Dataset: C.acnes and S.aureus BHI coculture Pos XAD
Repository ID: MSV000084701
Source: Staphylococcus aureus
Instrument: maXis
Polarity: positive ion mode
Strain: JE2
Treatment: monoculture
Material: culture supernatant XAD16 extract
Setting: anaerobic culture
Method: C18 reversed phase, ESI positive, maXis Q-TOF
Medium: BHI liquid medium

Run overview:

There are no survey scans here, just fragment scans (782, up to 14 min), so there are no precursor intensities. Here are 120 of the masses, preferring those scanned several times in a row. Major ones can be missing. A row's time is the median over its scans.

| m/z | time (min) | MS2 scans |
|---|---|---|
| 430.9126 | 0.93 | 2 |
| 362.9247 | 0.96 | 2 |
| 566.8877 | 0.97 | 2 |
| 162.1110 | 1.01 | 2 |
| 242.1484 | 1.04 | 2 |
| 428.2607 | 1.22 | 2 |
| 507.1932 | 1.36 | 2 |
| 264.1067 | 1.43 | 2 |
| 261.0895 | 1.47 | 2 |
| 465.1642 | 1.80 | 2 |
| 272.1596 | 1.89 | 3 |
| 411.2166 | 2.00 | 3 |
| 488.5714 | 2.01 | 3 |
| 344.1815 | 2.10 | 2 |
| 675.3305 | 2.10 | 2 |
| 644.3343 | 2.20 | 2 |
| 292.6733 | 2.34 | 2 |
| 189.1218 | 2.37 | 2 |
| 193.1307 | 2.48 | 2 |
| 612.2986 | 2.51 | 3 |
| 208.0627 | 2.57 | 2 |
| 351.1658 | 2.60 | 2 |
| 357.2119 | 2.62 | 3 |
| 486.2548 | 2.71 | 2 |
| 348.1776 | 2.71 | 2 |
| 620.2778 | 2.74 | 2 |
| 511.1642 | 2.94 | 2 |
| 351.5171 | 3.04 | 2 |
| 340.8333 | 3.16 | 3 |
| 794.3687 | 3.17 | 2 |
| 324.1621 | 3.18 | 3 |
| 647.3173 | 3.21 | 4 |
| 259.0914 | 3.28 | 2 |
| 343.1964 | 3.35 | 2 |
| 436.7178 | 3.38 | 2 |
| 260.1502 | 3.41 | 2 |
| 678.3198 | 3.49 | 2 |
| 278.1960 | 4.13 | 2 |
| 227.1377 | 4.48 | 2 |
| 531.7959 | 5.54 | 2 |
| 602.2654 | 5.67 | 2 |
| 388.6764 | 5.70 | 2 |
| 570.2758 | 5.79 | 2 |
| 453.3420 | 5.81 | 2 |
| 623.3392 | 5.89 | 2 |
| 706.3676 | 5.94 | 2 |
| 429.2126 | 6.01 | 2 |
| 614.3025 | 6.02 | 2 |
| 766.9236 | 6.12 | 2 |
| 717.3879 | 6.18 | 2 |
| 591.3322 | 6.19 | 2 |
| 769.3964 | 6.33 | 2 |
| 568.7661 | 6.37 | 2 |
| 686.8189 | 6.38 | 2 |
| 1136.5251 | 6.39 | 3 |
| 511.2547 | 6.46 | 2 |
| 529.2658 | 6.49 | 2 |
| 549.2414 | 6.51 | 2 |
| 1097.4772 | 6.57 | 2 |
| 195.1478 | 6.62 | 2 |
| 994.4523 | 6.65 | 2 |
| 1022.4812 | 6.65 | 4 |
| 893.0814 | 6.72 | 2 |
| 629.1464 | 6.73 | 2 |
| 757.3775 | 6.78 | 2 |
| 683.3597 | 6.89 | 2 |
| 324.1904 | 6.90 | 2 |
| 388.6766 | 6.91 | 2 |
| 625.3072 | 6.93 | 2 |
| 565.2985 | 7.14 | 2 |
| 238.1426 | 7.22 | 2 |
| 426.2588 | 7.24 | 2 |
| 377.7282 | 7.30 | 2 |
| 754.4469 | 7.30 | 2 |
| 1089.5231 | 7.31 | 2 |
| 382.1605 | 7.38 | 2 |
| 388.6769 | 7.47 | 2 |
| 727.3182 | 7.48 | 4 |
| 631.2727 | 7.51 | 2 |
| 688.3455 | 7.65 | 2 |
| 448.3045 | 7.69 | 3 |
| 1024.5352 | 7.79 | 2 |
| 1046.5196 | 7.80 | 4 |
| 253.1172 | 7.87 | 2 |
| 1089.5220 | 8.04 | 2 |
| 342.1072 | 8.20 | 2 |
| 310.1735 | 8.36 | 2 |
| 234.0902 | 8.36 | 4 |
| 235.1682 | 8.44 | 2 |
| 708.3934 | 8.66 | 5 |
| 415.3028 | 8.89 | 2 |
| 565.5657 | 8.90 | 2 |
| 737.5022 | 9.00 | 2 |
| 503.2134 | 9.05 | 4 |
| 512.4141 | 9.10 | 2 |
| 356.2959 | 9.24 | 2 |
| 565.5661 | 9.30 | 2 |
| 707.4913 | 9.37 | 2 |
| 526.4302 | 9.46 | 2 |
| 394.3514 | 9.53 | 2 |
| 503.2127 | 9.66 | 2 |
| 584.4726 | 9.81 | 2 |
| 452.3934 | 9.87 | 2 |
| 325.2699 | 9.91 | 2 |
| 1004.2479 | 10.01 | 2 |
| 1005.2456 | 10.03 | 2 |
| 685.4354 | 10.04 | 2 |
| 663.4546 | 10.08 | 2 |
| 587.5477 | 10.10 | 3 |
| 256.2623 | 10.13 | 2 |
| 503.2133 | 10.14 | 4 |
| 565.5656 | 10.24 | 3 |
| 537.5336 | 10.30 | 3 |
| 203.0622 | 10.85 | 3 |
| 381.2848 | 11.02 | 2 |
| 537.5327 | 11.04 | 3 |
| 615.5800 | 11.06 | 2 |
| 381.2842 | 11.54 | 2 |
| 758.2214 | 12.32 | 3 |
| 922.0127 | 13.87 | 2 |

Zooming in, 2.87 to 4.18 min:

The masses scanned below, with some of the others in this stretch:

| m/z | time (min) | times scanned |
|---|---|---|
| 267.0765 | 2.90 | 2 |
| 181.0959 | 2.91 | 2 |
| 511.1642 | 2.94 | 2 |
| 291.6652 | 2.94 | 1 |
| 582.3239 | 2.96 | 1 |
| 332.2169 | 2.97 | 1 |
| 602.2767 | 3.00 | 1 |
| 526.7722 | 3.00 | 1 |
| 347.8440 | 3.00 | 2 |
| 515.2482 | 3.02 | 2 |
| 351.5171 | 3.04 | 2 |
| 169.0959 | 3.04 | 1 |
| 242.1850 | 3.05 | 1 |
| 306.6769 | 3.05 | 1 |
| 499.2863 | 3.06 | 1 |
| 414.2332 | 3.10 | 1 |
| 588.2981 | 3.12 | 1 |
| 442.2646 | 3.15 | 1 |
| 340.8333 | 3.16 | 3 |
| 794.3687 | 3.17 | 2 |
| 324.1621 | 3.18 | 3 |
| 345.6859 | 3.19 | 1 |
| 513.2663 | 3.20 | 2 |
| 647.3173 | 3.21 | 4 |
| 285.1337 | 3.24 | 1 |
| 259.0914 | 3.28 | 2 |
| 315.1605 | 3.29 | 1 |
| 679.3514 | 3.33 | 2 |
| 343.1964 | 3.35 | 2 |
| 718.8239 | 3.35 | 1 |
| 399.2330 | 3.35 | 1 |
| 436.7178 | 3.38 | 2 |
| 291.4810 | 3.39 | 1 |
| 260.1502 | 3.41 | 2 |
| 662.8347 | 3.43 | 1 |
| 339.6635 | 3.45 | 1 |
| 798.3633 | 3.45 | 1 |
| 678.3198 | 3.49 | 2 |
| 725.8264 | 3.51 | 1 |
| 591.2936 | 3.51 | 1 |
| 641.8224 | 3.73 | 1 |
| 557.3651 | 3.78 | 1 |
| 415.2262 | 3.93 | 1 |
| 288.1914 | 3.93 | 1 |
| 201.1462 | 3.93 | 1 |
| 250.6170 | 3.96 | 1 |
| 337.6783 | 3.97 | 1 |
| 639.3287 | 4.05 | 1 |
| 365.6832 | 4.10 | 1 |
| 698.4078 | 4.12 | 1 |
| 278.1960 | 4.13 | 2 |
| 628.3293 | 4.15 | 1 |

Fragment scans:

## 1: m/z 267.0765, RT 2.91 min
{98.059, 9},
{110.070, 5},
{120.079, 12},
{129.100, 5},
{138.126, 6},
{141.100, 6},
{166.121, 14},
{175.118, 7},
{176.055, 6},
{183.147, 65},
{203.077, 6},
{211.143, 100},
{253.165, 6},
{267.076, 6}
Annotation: The ion is C10H16N2NaO3S+. This ion alone may not settle the call. Much of the strong signal is not assigned to this ion.

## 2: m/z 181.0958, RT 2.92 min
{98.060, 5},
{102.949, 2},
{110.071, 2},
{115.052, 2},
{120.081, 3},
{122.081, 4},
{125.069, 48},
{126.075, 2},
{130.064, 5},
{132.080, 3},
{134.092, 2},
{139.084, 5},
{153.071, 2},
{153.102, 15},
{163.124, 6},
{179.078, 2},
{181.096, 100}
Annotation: The ion is C9H13N2O2+. A better scan would help confirm this.

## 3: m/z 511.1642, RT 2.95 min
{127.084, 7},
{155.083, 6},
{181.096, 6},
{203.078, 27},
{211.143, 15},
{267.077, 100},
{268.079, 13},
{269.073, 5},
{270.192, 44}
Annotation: Best ion formula, uncertain: C20H32N4NaO6S2+. A better scan would help confirm this. Confidence 0.86.
Fragment ions:
127.084: C4H12N2NaO+
181.096: C9H13N2O2+
211.143: C11H19N2O2+
270.192: C15H25N3Na+

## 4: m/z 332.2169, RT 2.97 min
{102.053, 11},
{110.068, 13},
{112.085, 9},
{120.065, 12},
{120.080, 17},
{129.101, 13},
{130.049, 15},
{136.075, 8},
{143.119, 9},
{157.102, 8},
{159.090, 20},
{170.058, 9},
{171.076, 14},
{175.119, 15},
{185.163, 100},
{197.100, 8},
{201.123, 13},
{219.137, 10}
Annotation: C15H30N3O5+; most likely C15H29N3O5 as [M+H]+. No structure assigned. Confidence 0.71.
Ranked candidates for C15H29N3O5 [M+H]+:
Leu-Val-Thr, CC(C)CC(N)C(=O)NC(C(=O)NC(C(=O)O)C(C)O)C(C)C 0.05
Thr-Val-Ile, CCC(C)C(NC(=O)C(NC(=O)C(N)C(C)O)C(C)C)C(=O)O 0.04
Val-Leu-Thr, CC(C)CC(NC(=O)C(N)C(C)C)C(=O)NC(C(=O)O)C(C)O 0.03
Val-Ile-Thr, CCC(C)C(NC(=O)C(N)C(C)C)C(=O)NC(C(=O)O)C(C)O 0.03
Thr-Val-Leu, CC(C)CC(NC(=O)C(NC(=O)C(N)C(C)O)C(C)C)C(=O)O 0.03
something else 0.82
Fragment ions:
120.065: C4H10NO3+
120.080: C8H10N+
129.101: C6H13N2O+
130.049: C5H8NO3+
136.075: C8H10NO+
157.102: C12H13+
159.090: C10H11N2+
170.058: C11H8NO+
171.076: C7H11N2O3+
185.163: C10H21N2O+
201.123: C9H17N2O3+
219.137: C14H19O2+

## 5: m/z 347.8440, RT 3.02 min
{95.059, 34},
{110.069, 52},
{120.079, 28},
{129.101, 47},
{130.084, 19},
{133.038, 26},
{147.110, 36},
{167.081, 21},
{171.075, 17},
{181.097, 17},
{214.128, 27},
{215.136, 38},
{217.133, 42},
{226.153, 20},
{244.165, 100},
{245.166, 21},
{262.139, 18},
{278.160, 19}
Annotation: Not annotated.

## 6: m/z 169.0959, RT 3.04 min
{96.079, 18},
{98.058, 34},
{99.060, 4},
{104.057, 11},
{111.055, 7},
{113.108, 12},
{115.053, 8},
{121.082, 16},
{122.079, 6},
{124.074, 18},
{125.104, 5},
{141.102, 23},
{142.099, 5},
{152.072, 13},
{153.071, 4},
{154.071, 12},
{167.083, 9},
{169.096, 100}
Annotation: The ion is C8H13N2O2+. A better scan would help confirm this.

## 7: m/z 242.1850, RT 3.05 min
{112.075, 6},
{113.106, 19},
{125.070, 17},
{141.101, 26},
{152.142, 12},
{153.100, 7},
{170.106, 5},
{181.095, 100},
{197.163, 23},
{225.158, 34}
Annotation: Mass differences fit NH3 to 225.158, CH3NO to 197.163.

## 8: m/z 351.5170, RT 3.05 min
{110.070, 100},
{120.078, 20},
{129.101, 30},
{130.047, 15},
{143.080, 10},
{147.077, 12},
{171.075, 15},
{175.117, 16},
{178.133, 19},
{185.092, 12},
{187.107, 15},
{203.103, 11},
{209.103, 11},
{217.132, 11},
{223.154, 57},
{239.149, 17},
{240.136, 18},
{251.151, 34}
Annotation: Not annotated.

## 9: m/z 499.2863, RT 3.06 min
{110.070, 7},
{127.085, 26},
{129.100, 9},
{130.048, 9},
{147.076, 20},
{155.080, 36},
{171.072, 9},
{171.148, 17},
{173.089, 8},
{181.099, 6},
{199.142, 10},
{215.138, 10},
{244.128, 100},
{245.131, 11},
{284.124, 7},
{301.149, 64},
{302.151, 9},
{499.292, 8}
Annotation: C22H39N6O7+; most likely C22H38N6O7 as [M+H]+. No structure assigned. Confidence 0.84. Class: Polypeptides.
Ranked candidates for C22H38N6O7 [M+H]+:
CC(C)C(N)C(=O)NC(C(=O)NCC(=O)N1CCCC1C(=O)NC(CCC(N)=O)C(=O)O)C(C)C (in silico) 0.17
something else 0.83
Fragment ions:
127.085: C6H11N2O+
147.076: C5H11N2O3+
155.080: C7H11N2O2+
171.148: C9H19N2O+
215.138: C10H19N2O3+
244.128: C10H18N3O4+
284.124: C12H18N3O5+
301.149: C12H21N4O5+

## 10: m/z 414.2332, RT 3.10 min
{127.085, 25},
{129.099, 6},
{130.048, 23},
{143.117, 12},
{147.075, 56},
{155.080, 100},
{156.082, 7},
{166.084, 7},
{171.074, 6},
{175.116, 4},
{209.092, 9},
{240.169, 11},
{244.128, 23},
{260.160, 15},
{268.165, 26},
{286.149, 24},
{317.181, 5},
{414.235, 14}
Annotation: [M+H]+ of C18H31N5O6; a weak lead is CC(C)CC(NC(=O)CNC(=O)C1CCCN1)C(=O)NC(CCC(N)=O)C(=O)O or something close to it. Confidence 0.51. Class: Polypeptides.
Ranked candidates for C18H31N5O6 [M+H]+:
CC(C)CC(NC(=O)CNC(=O)C1CCCN1)C(=O)NC(CCC(N)=O)C(=O)O 0.19
CCC(C)C(NC(=O)CNC(=O)C1CCCN1)C(=O)NC(CCC(N)=O)C(=O)O (in silico) 0.05
something else 0.76
Fragment ions:
143.117: C7H15N2O+
147.075: C5H11N2O3+
155.080: C7H11N2O2+
209.092: C10H13N2O3+
240.169: C12H22N3O2+
244.128: C10H18N3O4+
260.160: C11H22N3O4+
268.165: C13H22N3O3+
286.149: C11H20N5O4+
317.181: C13H25N4O5+ (loss of C5H7NO)
414.235: C18H32N5O6+ precursor

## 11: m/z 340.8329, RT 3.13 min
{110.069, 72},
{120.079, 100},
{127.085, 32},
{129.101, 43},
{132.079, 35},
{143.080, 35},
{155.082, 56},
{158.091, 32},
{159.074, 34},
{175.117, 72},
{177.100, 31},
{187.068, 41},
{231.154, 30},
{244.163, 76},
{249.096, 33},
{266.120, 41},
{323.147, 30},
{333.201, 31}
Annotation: Unassigned.

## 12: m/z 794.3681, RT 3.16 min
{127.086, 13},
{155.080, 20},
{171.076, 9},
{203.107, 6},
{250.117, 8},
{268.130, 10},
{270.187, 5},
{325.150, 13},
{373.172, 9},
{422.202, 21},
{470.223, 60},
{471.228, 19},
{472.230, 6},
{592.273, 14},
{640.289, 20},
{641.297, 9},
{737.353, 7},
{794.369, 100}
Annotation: Low-mass fragments fit 171.076 C7H11N2O3+, 127.086 C6H11N2O+.

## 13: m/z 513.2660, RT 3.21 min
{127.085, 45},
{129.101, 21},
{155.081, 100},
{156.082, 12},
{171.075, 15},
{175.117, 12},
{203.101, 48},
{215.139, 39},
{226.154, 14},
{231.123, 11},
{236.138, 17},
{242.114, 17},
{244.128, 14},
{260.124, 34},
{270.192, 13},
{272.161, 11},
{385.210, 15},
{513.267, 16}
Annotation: No annotation.

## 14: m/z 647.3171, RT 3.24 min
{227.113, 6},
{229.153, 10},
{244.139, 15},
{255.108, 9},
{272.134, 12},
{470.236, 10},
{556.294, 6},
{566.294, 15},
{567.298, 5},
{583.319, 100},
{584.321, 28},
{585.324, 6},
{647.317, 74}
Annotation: Best ion formula, uncertain: C26H47N8O9S+. Confidence 0.87.
Fragment ions:
229.153: C11H21N2O3+
244.139: C9H18N5O3+
556.294: C25H42N5O9+ (loss of CH5N3S)
647.317: C26H47N8O9S+ precursor

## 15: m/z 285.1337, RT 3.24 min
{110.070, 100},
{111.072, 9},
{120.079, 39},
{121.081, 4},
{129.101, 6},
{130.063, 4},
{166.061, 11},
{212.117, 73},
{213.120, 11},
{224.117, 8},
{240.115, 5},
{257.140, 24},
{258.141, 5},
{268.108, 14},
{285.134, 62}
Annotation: The ion is C15H17N4O2+.

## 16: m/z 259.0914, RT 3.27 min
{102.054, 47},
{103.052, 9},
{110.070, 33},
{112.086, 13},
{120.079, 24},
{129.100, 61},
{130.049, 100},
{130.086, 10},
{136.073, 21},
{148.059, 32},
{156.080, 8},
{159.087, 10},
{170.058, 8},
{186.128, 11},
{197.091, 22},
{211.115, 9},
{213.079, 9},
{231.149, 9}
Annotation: The ion is C10H15N2O6+. A better scan would help confirm this. Confidence 0.94.
Fragment ions:
102.054: C4H8NO2+
130.049: C5H8NO3+
130.086: C6H12NO2+
197.091: C9H13N2O3+ (loss of CH2O3)

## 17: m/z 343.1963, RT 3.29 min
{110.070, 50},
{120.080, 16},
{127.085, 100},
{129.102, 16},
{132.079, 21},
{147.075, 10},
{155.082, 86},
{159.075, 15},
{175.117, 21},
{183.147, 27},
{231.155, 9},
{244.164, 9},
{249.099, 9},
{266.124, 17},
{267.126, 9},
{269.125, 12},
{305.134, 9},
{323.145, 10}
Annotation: C15H27N4O5+; most likely C15H26N4O5 as [M+H]+. No structure assigned. Confidence 0.96. Class: Polypeptides.
Fragment ions:
120.080: C8H10N+
129.102: C6H13N2O+
147.075: C5H11N2O3+
155.082: C7H11N2O2+
159.075: C6H11N2O3+
183.147: C10H19N2O+
244.164: C11H22N3O3+ (loss of C4H5NO2)
266.124: C13H18N2O4+•
269.125: C13H19NO5+•

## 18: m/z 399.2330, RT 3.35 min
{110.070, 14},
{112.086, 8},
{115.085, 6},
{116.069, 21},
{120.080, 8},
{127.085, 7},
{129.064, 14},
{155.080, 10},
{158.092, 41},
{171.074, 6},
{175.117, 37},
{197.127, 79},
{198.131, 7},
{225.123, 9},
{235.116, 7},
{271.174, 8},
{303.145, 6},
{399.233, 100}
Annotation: [M+H]+ of C17H30N6O5; a weak lead is Pyroglutamylisoleucylarginine, CCC(C)C(NC(=O)C1CCC(=O)N1)C(=O)NC(CCCN=C(N)N)C(=O)O or something close to it. Confidence 0.51.
Fragment ions:
112.086: C5H10N3+
120.080: C8H10N+
127.085: C6H11N2O+
155.080: C7H11N2O2+
158.092: C6H12N3O2+
175.117: C6H15N4O2+
197.127: C10H17N2O2+
225.123: C11H17N2O3+
271.174: C12H23N4O3+
303.145: C15H19N4O3+
399.233: C17H31N6O5+ precursor

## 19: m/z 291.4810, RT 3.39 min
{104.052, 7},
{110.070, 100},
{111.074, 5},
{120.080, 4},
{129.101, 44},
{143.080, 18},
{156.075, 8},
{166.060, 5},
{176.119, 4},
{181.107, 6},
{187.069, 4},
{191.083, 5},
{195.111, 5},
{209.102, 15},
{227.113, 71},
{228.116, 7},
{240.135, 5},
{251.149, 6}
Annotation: No annotation.

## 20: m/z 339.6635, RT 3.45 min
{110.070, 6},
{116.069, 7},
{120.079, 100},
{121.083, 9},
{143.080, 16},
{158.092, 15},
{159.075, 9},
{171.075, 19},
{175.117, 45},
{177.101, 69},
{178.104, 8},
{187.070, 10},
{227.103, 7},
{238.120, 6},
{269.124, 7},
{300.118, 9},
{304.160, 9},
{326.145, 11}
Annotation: Low-mass fragments fit 116.069 C5H10NO2+.

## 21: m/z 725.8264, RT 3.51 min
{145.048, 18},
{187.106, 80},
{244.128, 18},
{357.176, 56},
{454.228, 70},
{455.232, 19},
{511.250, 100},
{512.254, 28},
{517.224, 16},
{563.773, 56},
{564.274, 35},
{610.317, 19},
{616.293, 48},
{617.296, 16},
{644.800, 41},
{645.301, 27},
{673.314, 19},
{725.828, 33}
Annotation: Mass differences fit C6H10O5 to 563.773.

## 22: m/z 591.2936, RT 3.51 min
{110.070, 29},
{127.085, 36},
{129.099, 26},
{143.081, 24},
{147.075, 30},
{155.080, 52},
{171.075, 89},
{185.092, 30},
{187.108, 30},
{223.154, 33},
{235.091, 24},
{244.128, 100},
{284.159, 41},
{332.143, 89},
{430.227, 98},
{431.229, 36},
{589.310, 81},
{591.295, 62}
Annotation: No annotation.

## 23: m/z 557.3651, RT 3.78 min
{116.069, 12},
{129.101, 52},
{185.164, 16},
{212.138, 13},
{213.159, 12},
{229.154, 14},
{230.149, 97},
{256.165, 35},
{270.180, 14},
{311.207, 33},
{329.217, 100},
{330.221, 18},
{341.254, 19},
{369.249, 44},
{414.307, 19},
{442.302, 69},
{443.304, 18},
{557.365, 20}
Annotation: [M+H]+ of C26H48N6O7; a weak lead is CCC(C)C(NC(=O)C(NC(=O)C(CCCCN)NC(=O)C(N)C(C)O)C(C)C)C(=O)N1CCCC1C(=O)O or something close to it. Confidence 0.52.
Ranked candidates for C26H48N6O7 [M+H]+:
CCC(C)C(NC(=O)C(NC(=O)C(CCCCN)NC(=O)C(N)C(C)O)C(C)C)C(=O)N1CCCC1C(=O)O 0.37
something else 0.63
Fragment ions:
185.164: C10H21N2O+
212.138: C10H18N3O2+
213.159: C11H21N2O2+
229.154: C11H21N2O3+
230.149: C10H20N3O3+
256.165: C12H22N3O3+
270.180: C13H24N3O3+
329.217: C15H29N4O4+
341.254: C17H33N4O3+
369.249: C18H33N4O4+
414.307: C20H40N5O4+
442.302: C21H40N5O5+
557.365: C26H49N6O7+ precursor

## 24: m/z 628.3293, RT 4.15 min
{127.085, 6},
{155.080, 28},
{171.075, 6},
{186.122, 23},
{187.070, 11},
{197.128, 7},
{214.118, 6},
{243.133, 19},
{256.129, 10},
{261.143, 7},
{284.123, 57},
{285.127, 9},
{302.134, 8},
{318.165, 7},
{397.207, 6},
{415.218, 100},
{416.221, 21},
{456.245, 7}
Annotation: C27H46N7O10+; most likely C27H45N7O10 as [M+H]+. No structure assigned. Confidence 0.97.
Ranked candidates for C27H45N7O10 [M+H]+:
CCC(C)C(NC(=O)C(CCC(=O)O)NC(=O)CNC(=O)C1CCCN1C(=O)C(NC(=O)C(N)CC(N)=O)C(C)C)C(=O)O (in silico) 0.08
CC(C)CC(NC(=O)C(CCC(=O)O)NC(=O)CNC(=O)C1CCCN1C(=O)C(NC(=O)C(N)CC(N)=O)C(C)C)C(=O)O (in silico) 0.03
something else 0.89
Fragment ions:
127.085: C6H11N2O+
171.075: C7H11N2O3+
186.122: C8H16N3O2+
187.070: C7H11N2O4+
197.128: C10H17N2O2+
214.118: C9H16N3O3+
261.143: C11H21N2O5+
415.218: C18H31N4O7+
456.245: C20H34N5O7+

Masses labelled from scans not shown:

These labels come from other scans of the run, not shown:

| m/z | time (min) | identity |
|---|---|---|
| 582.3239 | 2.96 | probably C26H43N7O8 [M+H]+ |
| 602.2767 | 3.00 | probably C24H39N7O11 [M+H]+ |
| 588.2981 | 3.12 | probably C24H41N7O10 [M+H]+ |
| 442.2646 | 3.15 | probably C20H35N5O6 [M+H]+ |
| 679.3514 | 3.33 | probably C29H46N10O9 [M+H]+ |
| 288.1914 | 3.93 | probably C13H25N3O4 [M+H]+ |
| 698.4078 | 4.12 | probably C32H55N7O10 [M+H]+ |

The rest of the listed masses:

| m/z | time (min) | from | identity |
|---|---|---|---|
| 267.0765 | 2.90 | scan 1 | probably C10H16N2NaO3S+ (the spectrum may be mixed) |
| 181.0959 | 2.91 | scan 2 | probably C9H13N2O2+ |
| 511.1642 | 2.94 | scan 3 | tentatively C20H32N4NaO6S2+ |
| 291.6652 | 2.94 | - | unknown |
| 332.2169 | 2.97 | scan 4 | probably C15H29N3O5 [M+H]+ |
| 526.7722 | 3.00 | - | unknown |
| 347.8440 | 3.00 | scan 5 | unknown |
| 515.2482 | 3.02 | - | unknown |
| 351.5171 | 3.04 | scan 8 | unknown |
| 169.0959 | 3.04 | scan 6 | probably C8H13N2O2+ |
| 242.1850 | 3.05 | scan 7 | unknown |
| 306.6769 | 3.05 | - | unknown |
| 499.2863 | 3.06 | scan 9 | probably C22H38N6O7 [M+H]+ |
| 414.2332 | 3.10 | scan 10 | tentatively CC(C)CC(NC(=O)CNC(=O)C1CCCN1)C(=O)NC(CCC(N)=O)C(=O)O or an isomer, C18H31N5O6 [M+H]+ |
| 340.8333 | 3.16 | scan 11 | unknown |
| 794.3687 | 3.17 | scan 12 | unknown |
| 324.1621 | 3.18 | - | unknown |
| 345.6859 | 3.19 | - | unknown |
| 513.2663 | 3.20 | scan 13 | unknown |
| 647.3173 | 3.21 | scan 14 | tentatively C26H47N8O9S+ |
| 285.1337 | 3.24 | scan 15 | probably C15H17N4O2+ |
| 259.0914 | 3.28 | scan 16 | probably C10H15N2O6+ |
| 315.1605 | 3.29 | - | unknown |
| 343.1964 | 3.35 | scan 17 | probably C15H26N4O5 [M+H]+ |
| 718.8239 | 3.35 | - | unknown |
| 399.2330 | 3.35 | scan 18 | tentatively Pyroglutamylisoleucylarginine or an isomer, C17H30N6O5 [M+H]+ |
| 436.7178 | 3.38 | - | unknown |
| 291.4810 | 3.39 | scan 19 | unknown |
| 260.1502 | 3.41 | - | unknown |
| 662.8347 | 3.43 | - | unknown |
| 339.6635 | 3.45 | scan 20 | unknown |
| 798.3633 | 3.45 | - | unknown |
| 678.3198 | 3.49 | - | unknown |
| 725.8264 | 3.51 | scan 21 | unknown |
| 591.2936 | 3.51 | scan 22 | unknown |
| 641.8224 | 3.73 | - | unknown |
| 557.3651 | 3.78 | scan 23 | tentatively CCC(C)C(NC(=O)C(NC(=O)C(CCCCN)NC(=O)C(N)C(C)O)C(C)C)C(=O)N1CCCC1C(=O)O or an isomer, C26H48N6O7 [M+H]+ |
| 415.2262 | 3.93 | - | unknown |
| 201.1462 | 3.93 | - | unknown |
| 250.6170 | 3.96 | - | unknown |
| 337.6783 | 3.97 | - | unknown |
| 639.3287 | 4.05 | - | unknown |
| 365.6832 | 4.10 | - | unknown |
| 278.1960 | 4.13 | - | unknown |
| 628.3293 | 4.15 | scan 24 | probably C27H45N7O10 [M+H]+ |